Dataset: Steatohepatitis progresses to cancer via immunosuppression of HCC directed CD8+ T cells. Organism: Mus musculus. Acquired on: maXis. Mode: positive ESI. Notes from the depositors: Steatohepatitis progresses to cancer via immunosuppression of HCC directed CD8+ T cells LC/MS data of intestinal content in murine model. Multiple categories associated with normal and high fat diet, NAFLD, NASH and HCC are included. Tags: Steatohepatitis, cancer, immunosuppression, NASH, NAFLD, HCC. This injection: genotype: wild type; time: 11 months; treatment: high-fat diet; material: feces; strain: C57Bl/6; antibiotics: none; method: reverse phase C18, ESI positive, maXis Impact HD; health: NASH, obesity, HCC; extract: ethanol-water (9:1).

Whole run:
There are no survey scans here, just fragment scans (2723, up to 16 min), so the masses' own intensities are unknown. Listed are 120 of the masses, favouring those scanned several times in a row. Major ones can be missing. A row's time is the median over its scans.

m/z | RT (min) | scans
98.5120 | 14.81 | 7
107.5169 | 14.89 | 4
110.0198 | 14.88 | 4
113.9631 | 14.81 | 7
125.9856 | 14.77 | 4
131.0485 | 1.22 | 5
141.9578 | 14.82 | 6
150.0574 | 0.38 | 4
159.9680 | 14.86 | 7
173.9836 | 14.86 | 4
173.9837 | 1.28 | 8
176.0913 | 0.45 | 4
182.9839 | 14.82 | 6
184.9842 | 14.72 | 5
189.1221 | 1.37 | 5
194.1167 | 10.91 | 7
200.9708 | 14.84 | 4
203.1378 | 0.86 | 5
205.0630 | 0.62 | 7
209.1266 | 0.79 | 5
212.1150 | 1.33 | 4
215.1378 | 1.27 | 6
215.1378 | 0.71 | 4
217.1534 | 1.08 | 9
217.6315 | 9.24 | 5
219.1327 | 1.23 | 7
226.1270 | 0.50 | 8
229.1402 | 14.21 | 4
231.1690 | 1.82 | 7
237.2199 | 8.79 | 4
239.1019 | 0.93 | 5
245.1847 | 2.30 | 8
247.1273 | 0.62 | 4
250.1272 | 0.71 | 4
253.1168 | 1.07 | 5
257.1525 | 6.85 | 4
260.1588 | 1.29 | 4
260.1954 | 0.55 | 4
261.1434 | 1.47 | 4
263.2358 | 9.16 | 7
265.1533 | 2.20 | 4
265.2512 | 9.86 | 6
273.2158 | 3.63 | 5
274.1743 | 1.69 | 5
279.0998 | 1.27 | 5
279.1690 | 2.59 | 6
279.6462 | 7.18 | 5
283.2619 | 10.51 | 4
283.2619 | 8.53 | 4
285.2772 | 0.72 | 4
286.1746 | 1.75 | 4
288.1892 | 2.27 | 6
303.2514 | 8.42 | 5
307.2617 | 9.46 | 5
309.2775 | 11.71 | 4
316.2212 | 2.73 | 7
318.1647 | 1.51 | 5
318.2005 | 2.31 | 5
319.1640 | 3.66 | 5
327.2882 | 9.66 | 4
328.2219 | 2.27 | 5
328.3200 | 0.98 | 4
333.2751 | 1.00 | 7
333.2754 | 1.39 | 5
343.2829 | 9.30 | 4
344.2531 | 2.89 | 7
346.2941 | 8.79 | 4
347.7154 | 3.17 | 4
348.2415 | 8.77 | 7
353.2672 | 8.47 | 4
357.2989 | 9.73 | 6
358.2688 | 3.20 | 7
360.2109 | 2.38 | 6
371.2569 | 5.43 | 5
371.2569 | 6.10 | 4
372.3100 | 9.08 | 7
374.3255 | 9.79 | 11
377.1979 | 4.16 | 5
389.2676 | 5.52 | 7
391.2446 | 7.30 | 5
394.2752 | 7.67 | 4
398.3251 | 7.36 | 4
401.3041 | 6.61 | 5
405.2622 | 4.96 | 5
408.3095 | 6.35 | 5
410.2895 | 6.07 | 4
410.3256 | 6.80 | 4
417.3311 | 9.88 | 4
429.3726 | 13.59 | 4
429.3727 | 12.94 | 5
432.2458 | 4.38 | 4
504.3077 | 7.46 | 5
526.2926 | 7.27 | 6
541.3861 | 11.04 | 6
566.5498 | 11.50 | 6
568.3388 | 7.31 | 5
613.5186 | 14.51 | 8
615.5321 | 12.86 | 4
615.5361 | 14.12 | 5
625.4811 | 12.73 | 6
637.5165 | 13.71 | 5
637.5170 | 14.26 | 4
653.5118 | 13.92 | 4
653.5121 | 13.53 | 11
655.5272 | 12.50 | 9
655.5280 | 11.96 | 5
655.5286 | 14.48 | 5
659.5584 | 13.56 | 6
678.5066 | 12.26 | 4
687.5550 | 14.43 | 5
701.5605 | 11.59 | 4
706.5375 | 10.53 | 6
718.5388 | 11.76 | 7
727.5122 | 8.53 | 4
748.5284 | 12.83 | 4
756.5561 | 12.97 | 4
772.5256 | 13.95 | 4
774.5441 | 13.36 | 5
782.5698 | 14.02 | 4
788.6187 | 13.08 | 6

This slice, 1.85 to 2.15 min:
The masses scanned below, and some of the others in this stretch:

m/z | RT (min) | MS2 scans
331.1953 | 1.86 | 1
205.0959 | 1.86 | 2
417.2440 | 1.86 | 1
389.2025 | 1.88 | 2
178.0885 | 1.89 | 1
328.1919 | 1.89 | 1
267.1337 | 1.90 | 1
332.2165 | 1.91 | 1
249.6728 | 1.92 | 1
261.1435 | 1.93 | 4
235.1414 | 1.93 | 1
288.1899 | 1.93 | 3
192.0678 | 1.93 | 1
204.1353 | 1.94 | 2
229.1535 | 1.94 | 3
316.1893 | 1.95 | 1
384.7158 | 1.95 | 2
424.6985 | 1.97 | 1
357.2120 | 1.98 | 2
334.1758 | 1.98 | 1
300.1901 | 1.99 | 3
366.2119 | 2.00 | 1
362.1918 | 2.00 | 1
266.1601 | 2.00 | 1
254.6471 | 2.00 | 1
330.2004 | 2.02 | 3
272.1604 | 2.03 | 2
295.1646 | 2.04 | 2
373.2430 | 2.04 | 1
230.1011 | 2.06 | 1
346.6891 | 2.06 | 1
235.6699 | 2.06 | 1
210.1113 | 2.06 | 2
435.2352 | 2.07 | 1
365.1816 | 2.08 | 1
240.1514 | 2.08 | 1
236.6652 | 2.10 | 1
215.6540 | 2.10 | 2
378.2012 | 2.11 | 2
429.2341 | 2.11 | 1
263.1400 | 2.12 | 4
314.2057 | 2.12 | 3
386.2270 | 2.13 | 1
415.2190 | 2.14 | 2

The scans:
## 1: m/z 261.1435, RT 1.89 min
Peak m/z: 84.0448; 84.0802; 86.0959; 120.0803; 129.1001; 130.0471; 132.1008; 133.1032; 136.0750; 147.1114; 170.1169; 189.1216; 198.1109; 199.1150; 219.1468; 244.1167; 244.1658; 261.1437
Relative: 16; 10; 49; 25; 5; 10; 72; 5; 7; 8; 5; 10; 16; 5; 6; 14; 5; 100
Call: Tentatively gamma-Glutamylleucine, CC(C)CC(NC(=O)CCC(N)C(=O)O)C(=O)O or a related isomer (C11H20N2O5, [M+H]+). Confidence 0.53. Class: Carboxylic acids and derivatives.
Fragment ions: 261.1437 C11H21N2O5+ precursor; 244.1167 C11H18NO5+ loss of NH3; 198.1109 C10H16NO3+ loss of CH5NO2; 189.1216 C8H17N2O3+ loss of C3H4O2; 170.1169 C9H16NO2+ loss of C2H5NO3; 147.1114 C6H15N2O2+; 136.0750 C8H10NO+; 132.1008 C6H14NO2+; 120.0803 C8H10N+; 86.0959 C5H12N+; 84.0802 C5H10N+; 84.0448 C4H6NO+

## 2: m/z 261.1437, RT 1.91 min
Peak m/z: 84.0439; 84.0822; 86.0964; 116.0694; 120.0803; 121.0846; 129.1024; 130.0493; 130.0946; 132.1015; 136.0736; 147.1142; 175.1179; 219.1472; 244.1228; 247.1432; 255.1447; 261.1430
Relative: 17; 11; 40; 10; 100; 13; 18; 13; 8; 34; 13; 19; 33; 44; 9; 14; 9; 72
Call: Tentatively gamma-Glutamylleucine, CC(C)CC(NC(=O)CCC(N)C(=O)O)C(=O)O or a related isomer (C11H20N2O5, [M+H]+). A better scan would help confirm this. Confidence 0.52.
Fragment ions: 261.1430 C11H21N2O5+ precursor; 136.0736 C8H10NO+; 132.1015 C6H14NO2+; 130.0493 C5H8NO3+; 129.1024 C6H13N2O+; 120.0803 C8H10N+; 116.0694 C5H10NO2+; 86.0964 C5H12N+; 84.0439 C4H6NO+
Chance of each structure for C11H20N2O5 [M+H]+: gamma-Glutamylleucine, CC(C)CC(NC(=O)CCC(N)C(=O)O)C(=O)O 34%; gamma-Glu-Ile, CCC(C)C(NC(=O)CCC(N)C(=O)O)C(=O)O 18%; 2-[[(4S)-4-amino-4-carboxybutanoyl]amino]hexanoic acid, CCCCC(NC(=O)CCC(N)C(=O)O)C(=O)O 4%; Glu-Leu, CC(C)CC(NC(=O)C(N)CCC(=O)O)C(=O)O 4%; other 40%

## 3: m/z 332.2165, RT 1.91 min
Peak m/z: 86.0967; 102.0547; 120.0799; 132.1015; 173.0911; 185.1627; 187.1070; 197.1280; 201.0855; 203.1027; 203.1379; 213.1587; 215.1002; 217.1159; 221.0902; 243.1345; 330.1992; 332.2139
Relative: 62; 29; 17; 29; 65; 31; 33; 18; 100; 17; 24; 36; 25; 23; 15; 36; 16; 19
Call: C15H30N3O5+; most likely C15H29N3O5 as [M+H]+. No structure assigned. Confidence 0.88.
Fragment ions: 332.2139 C15H30N3O5+ precursor; 243.1345 C11H19N2O4+ loss of C4H11NO; 217.1159 C9H17N2O4+; 215.1002 C9H15N2O4+; 213.1587 C11H21N2O2+; 203.1379 C9H19N2O3+; 203.1027 C8H15N2O4+; 201.0855 C8H13N2O4+; 197.1280 C10H17N2O2+; 187.1070 C8H15N2O3+; 185.1627 C10H21N2O+; 173.0911 C7H13N2O3+; 132.1015 C6H14NO2+; 120.0799 C8H10N+; 102.0547 C4H8NO2+; 86.0967 C5H12N+

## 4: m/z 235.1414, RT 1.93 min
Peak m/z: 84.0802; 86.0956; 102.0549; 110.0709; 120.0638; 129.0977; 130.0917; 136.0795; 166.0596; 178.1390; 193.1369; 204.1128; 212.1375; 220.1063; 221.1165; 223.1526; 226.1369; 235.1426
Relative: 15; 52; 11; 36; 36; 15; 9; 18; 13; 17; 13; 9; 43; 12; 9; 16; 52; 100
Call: Small ions: 102.0549 C4H8NO2+, 86.0956 C5H12N+, 84.0802 C5H10N+. Often a marker: 86.0956 (leucine or isoleucine immonium), 84.0802 (lysine or pipecolate immonium); isomers are possible. Formula: undetermined. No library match.

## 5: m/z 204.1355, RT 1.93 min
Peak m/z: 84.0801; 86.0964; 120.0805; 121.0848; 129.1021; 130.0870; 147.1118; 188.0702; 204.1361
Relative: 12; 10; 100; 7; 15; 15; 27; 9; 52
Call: Small ions: 130.0870 C6H12NO2+, 86.0964 C5H12N+, 84.0801 C5H10N+. Formula: undetermined. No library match.

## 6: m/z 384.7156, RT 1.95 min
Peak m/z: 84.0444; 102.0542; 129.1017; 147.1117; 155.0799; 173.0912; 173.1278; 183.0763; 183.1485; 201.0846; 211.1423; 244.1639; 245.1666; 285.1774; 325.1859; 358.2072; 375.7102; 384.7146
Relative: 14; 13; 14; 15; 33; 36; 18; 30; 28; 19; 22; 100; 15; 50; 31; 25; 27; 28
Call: Small ions: 102.0542 C4H8NO2+, 84.0444 C4H6NO+. Formula: undetermined. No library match.

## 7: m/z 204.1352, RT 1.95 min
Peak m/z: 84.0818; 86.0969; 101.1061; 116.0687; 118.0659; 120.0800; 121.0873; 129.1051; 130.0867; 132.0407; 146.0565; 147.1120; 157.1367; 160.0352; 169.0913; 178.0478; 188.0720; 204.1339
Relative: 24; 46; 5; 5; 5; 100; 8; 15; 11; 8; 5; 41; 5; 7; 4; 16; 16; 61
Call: Small ions: 130.0867 C6H12NO2+, 86.0969 C5H12N+, 84.0818 C5H10N+. Often a marker: 86.0969 (leucine or isoleucine immonium), 84.0818 (lysine or pipecolate immonium); isomers are possible. Formula: undetermined. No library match.

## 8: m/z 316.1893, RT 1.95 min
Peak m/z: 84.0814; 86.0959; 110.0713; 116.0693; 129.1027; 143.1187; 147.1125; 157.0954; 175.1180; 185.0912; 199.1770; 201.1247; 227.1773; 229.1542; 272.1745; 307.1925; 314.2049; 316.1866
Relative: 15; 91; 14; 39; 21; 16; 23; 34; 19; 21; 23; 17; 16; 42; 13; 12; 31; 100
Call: Small ions: 143.1187 C7H15N2O+, 129.1027 C6H13N2O+, 116.0693 C5H10NO2+, 86.0959 C5H12N+, 84.0814 C5H10N+. Often a marker: 86.0959 (leucine or isoleucine immonium), 84.0814 (lysine or pipecolate immonium); isomers are possible. Formula: undetermined. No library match.

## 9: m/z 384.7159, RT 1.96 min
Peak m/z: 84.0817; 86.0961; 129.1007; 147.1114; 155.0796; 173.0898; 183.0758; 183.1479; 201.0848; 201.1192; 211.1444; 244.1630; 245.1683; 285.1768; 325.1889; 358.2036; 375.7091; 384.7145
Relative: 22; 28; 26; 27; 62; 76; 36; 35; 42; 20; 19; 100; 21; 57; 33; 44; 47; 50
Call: Small ions: 147.1114 C6H15N2O2+, 86.0961 C5H12N+, 84.0817 C5H10N+. Often a marker: 86.0961 (leucine or isoleucine immonium), 84.0817 (lysine or pipecolate immonium); isomers are possible. Formula: undetermined. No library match.

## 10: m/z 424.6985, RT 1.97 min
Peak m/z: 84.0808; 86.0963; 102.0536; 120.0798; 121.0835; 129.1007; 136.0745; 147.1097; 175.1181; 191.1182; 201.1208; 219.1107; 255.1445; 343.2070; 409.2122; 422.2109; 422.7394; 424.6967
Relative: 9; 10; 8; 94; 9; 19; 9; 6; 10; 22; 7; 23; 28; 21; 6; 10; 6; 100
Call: Small ions: 102.0536 C4H8NO2+, 86.0963 C5H12N+, 84.0808 C5H10N+. Formula: undetermined. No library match.

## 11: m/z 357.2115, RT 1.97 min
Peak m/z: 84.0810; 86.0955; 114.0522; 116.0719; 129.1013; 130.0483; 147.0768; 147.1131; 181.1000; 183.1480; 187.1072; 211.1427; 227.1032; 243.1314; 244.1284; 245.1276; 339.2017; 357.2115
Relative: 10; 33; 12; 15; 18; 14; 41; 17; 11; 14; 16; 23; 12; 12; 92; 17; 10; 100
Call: Tentative composition C16H29N4O5+. Confidence 0.52.
Fragment ions: 357.2115 C16H29N4O5+ precursor; 339.2017 C16H27N4O4+ loss of H2O; 245.1276 C14H17N2O2+; 244.1284 C10H18N3O4+; 243.1314 C11H19N2O4+; 227.1032 C10H15N2O4+; 211.1427 C11H19N2O2+; 187.1072 C8H15N2O3+; 183.1480 C10H19N2O+; 181.1000 C14H13+; 147.1131 C6H15N2O2+; 147.0768 C5H11N2O3+; 130.0483 C5H8NO3+; 129.1013 C6H13N2O+; 86.0955 C5H12N+; 84.0810 C5H10N+
Chance of each structure for C16H28N4O5 [M+H]+: Leu-Pro-Gln, CC(C)CC(N)C(=O)N1CCCC1C(=O)NC(CCC(N)=O)C(=O)O 7%; Ile-Pro-Gln, CCC(C)C(N)C(=O)N1CCCC1C(=O)NC(CCC(N)=O)C(=O)O 5%; Ile-Gln-Pro, CCC(C)C(N)C(=O)NC(CCC(N)=O)C(=O)N1CCCC1C(=O)O 4%; other 84%

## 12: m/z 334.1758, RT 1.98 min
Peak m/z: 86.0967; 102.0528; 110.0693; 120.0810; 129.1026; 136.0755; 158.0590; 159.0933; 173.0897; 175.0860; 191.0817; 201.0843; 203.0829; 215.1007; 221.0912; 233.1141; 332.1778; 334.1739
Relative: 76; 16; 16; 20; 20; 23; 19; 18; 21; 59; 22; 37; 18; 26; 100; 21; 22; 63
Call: C17H24N3O4+; most likely C17H23N3O4 as [M+H]+. No structure assigned. A better scan would help confirm this. Confidence 0.79.
Fragment ions: 334.1739 C17H24N3O4+ precursor; 221.0912 C11H13N2O3+; 215.1007 C9H15N2O4+; 203.0829 C16H11+; 201.0843 C8H13N2O4+; 191.0817 C10H11N2O2+; 175.0860 C10H11N2O+; 173.0897 C7H13N2O3+; 158.0590 C10H8NO+; 136.0755 C8H10NO+; 129.1026 C6H13N2O+; 120.0810 C8H10N+; 110.0693 C5H8N3+; 86.0967 C5H12N+

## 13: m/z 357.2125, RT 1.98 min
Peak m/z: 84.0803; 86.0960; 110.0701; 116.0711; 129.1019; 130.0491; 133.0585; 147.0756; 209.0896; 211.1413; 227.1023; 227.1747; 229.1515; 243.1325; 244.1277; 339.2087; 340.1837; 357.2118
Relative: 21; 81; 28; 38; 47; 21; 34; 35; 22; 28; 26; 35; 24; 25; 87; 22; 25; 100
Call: Tentative composition C16H29N4O5+. Confidence 0.61.
Fragment ions: 357.2118 C16H29N4O5+ precursor; 340.1837 C16H26N3O5+ loss of NH3; 244.1277 C10H18N3O4+; 243.1325 C11H19N2O4+; 229.1515 C11H21N2O3+; 227.1747 C12H23N2O2+; 227.1023 C10H15N2O4+; 211.1413 C11H19N2O2+; 209.0896 C10H13N2O3+; 147.0756 C5H11N2O3+; 130.0491 C5H8NO3+; 129.1019 C6H13N2O+; 116.0711 C5H10NO2+; 110.0701 C5H8N3+; 86.0960 C5H12N+; 84.0803 C5H10N+

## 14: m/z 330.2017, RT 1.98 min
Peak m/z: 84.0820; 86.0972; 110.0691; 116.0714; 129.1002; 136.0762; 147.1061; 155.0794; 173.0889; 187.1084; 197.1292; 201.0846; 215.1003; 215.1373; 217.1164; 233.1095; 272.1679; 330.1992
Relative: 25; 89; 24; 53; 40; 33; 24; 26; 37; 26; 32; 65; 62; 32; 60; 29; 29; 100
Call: C15H28N3O5+; most likely C15H27N3O5 as [M+H]+. No structure assigned. A better scan would help confirm this. Confidence 0.87.
Fragment ions: 330.1992 C15H28N3O5+ precursor; 217.1164 C9H17N2O4+; 215.1373 C10H19N2O3+; 215.1003 C9H15N2O4+; 201.0846 C8H13N2O4+; 197.1292 C10H17N2O2+; 187.1084 C8H15N2O3+; 155.0794 C7H11N2O2+; 136.0762 C8H10NO+; 129.1002 C6H13N2O+; 116.0714 C5H10NO2+; 86.0972 C5H12N+
Chance of each structure for C15H27N3O5 [M+H]+: Thr-Ile-Pro, CCC(C)C(NC(=O)C(N)C(C)O)C(=O)N1CCCC1C(=O)O 6%; Thr-Leu-Pro, CC(C)CC(NC(=O)C(N)C(C)O)C(=O)N1CCCC1C(=O)O 4%; Ile-Thr-Pro, CCC(C)C(N)C(=O)NC(C(=O)N1CCCC1C(=O)O)C(C)O 4%; Leu-Thr-Pro, CC(C)CC(N)C(=O)NC(C(=O)N1CCCC1C(=O)O)C(C)O 3%; other 83%

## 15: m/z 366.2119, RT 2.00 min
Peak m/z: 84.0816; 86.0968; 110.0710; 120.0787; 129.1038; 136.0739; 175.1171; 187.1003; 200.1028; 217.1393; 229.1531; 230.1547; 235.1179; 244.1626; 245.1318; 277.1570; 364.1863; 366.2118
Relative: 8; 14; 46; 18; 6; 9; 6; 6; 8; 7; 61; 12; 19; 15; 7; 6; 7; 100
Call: C17H28N5O4+; most likely C17H27N5O4 as [M+H]+. No structure assigned. A better scan would help confirm this. Confidence 0.88.
Fragment ions: 366.2118 C17H28N5O4+ precursor; 244.1626 C11H22N3O3+; 235.1179 C11H15N4O2+; 229.1531 C11H21N2O3+; 200.1028 C8H14N3O3+; 175.1171 C6H15N4O2+; 110.0710 C5H8N3+; 86.0968 C5H12N+; 84.0816 C5H10N+
Chance of each structure for C17H27N5O4 [M+H]+: CCC(C)C(NC(=O)C1CCCN1C(=O)C(N)Cc1cnc[nH]1)C(=O)O 6%; CC(C)CC(NC(=O)C1CCCN1C(=O)C(N)Cc1cnc[nH]1)C(=O)O 4%; other 90%

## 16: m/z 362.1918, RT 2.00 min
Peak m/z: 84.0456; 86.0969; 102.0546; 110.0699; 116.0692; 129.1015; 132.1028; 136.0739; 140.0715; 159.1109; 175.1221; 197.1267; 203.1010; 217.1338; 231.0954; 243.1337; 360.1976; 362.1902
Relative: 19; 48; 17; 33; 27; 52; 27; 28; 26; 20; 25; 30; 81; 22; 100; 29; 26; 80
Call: C15H28N3O7+; most likely C15H27N3O7 as [M+H]+. No structure assigned. A better scan would help confirm this. Confidence 0.90.
Fragment ions: 362.1902 C15H28N3O7+ precursor; 243.1337 C11H19N2O4+; 231.0954 C9H15N2O5+; 217.1338 C13H17N2O+; 203.1010 C8H15N2O4+; 197.1267 C10H17N2O2+; 175.1221 C11H15N2+; 159.1109 C7H15N2O2+; 136.0739 C8H10NO+; 132.1028 C6H14NO2+; 129.1015 C6H13N2O+; 116.0692 C5H10NO2+; 110.0699 C5H8N3+; 102.0546 C4H8NO2+; 86.0969 C5H12N+

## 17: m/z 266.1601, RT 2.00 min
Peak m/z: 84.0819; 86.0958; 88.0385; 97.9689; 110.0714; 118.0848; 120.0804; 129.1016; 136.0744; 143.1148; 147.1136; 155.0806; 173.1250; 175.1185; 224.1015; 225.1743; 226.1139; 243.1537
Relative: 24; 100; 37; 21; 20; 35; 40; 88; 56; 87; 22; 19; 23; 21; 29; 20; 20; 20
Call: Neutral losses: C6H12O6 to 86.0958. Small ions: 120.0804 C8H10N+, 118.0848 C5H12NO2+, 88.0385 C3H6NO2+, 86.0958 C5H12N+, 84.0819 C5H10N+. Often a marker: 120.0804 (phenylalanine immonium), 86.0958 (leucine or isoleucine immonium), 84.0819 (lysine or pipecolate immonium); isomers are possible. Formula: undetermined. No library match.

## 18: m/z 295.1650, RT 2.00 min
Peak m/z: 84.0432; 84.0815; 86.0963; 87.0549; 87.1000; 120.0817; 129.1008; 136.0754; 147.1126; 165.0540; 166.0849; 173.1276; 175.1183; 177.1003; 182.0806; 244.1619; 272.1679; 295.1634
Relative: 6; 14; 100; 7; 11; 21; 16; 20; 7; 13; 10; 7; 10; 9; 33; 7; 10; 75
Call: Tentatively H-Leu-Tyr-OH, CC(C)CC(N)C(=O)NC(Cc1ccc(O)cc1)C(=O)O or a related isomer (C15H22N2O4, [M+H]+). Confidence 0.64. Class: Carboxylic acids and derivatives.
Fragment ions: 295.1634 C15H23N2O4+ precursor; 182.0806 C9H12NO3+; 177.1003 C10H13N2O+; 173.1276 C8H17N2O2+; 166.0849 C9H12NO2+; 165.0540 C9H9O3+; 147.1126 C6H15N2O2+; 136.0754 C8H10NO+; 129.1008 C6H13N2O+; 120.0817 C8H10N+; 87.0549 C3H7N2O+; 86.0963 C5H12N+; 84.0815 C5H10N+; 84.0432 C4H6NO+

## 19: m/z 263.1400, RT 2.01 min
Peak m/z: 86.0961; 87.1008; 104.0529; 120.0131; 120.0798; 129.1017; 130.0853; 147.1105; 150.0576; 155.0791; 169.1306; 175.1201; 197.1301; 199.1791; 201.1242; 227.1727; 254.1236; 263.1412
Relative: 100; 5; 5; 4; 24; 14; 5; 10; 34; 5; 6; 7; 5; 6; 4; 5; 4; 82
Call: Tentative composition C11H23N2O3S+. Confidence 0.51.
Fragment ions: 263.1412 C11H23N2O3S+ precursor; 201.1242 C9H17N2O3+ loss of C2H6S; 199.1791 C11H23N2O+ loss of O2S; 150.0576 C5H12NO2S+; 130.0853 C6H12NO2+; 129.1017 C6H13N2O+; 120.0798 C8H10N+; 104.0529 C4H10NS+; 86.0961 C5H12N+
Chance of each structure for C11H22N2O3S [M+H]+: Leu-met, CSCCC(NC(=O)C(N)CC(C)C)C(=O)O 9%; H-Ile-Met-OH, CCC(C)C(N)C(=O)NC(CCSC)C(=O)O 3%; other 88%

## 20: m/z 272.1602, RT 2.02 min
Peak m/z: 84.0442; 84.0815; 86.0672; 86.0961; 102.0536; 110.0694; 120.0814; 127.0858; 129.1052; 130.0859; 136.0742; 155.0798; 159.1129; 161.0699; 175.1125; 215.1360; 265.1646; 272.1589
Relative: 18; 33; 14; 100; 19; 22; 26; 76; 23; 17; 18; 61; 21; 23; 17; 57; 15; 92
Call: Small ions: 102.0536 C4H8NO2+, 86.0961 C5H12N+, 84.0815 C5H10N+, 84.0442 C4H6NO+. Often a marker: 86.0961 (leucine or isoleucine immonium), 84.0815 (lysine or pipecolate immonium), 84.0442 (glutamate or glutamine fragment); isomers are possible. Tentative formulas, best first: C12H22N3O4+ 0.41. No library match.

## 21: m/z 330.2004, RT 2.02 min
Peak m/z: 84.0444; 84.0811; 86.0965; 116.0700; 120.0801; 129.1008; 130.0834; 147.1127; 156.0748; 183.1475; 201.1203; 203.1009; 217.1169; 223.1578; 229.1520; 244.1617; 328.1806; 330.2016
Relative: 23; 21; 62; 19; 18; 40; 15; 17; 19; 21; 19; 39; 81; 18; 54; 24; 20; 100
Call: Tentative composition C15H28N3O5+. Confidence 0.59.
Fragment ions: 330.2016 C15H28N3O5+ precursor; 229.1520 C11H21N2O3+; 217.1169 C9H17N2O4+; 203.1009 C8H15N2O4+; 183.1475 C10H19N2O+; 156.0748 C6H10N3O2+; 147.1127 C6H15N2O2+; 129.1008 C6H13N2O+; 120.0801 C8H10N+; 116.0700 C5H10NO2+; 86.0965 C5H12N+; 84.0811 C5H10N+; 84.0444 C4H6NO+

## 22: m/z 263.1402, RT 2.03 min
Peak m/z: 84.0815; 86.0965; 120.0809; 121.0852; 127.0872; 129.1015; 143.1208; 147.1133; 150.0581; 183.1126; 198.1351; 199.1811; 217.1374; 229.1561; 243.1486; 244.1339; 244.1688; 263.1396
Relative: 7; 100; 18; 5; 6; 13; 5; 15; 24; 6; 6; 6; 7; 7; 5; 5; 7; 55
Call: C11H23N2O3S+; most likely C11H22N2O3S as [M+H]+. No structure assigned. Confidence 0.83. Class: Carboxylic acids and derivatives. A better scan would help confirm this.
Fragment ions: 263.1396 C11H23N2O3S+ precursor; 217.1374 C10H21N2OS+ loss of CH2O2; 199.1811 C11H23N2O+ loss of O2S; 183.1126 C9H15N2O2+; 150.0581 C5H12NO2S+; 147.1133 C6H15N2O2+; 129.1015 C6H13N2O+; 127.0872 C6H11N2O+; 120.0809 C8H10N+; 86.0965 C5H12N+; 84.0815 C5H10N+
Chance of each structure for C11H22N2O3S [M+H]+: H-Ile-Met-OH, CCC(C)C(N)C(=O)NC(CCSC)C(=O)O 7%; Leu-met, CSCCC(NC(=O)C(N)CC(C)C)C(=O)O 3%; other 90%

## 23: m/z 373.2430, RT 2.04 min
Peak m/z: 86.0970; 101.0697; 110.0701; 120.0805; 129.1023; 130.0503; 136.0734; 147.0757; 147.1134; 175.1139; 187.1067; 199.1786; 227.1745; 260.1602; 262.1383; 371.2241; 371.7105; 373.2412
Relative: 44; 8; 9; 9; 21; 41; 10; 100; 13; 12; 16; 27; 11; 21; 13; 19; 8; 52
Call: Small ions: 120.0805 C8H10N+, 101.0697 C4H9N2O+, 86.0970 C5H12N+. Often a marker: 86.0970 (leucine or isoleucine immonium); isomers are possible. Formula: undetermined. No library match.

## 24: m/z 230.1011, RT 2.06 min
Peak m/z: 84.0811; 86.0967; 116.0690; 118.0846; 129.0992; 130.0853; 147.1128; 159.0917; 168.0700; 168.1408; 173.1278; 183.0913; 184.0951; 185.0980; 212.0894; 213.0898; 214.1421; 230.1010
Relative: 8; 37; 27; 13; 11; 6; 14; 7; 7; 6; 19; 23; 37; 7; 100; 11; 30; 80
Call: Tentative composition C10H16NO5+. Confidence 0.75.
Fragment ions: 230.1010 C10H16NO5+ precursor; 212.0894 C10H14NO4+ loss of H2O; 184.0951 C9H14NO3+ loss of CH2O2; 130.0853 C6H12NO2+; 118.0846 C5H12NO2+; 116.0690 C5H10NO2+; 86.0967 C5H12N+; 84.0811 C5H10N+

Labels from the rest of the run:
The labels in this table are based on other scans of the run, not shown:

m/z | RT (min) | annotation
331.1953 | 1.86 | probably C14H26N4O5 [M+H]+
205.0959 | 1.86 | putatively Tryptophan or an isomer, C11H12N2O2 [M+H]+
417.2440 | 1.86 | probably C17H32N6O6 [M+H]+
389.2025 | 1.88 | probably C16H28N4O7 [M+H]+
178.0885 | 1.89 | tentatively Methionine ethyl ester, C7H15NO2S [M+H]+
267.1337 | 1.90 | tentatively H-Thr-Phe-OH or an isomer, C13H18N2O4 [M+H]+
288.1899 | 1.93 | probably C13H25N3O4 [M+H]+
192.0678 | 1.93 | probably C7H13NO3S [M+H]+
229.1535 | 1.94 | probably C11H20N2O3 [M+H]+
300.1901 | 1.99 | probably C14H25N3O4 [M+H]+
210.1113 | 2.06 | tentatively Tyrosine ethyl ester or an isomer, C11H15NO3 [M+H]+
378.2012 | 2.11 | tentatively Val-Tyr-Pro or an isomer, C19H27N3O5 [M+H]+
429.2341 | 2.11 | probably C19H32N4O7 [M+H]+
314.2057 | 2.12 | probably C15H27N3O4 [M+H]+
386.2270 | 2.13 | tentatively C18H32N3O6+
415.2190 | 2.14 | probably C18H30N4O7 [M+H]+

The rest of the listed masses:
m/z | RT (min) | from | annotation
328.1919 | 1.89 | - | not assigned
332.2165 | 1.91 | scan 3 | probably C15H29N3O5 [M+H]+
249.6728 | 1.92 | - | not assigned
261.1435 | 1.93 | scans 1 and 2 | tentatively gamma-Glutamylleucine or an isomer, C11H20N2O5 [M+H]+
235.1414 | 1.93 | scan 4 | not assigned
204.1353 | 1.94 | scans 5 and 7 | not assigned
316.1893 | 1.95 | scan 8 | not assigned
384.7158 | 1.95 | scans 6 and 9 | not assigned
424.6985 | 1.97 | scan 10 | not assigned
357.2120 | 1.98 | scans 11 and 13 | tentatively C16H29N4O5+
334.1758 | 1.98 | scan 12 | probably C17H23N3O4 [M+H]+
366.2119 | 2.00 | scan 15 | probably C17H27N5O4 [M+H]+
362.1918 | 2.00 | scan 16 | probably C15H27N3O7 [M+H]+
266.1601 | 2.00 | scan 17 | not assigned
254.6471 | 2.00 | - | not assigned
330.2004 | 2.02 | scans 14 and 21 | probably C15H27N3O5 [M+H]+
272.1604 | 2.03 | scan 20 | not assigned
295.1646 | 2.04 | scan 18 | tentatively H-Leu-Tyr-OH or an isomer, C15H22N2O4 [M+H]+
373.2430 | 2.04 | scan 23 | not assigned
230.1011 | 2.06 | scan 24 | tentatively C10H16NO5+
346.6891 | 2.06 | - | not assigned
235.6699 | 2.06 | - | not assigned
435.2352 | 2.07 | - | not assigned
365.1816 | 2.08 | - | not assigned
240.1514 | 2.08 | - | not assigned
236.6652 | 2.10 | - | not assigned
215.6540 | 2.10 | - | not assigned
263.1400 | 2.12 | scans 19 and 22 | probably C11H22N2O3S [M+H]+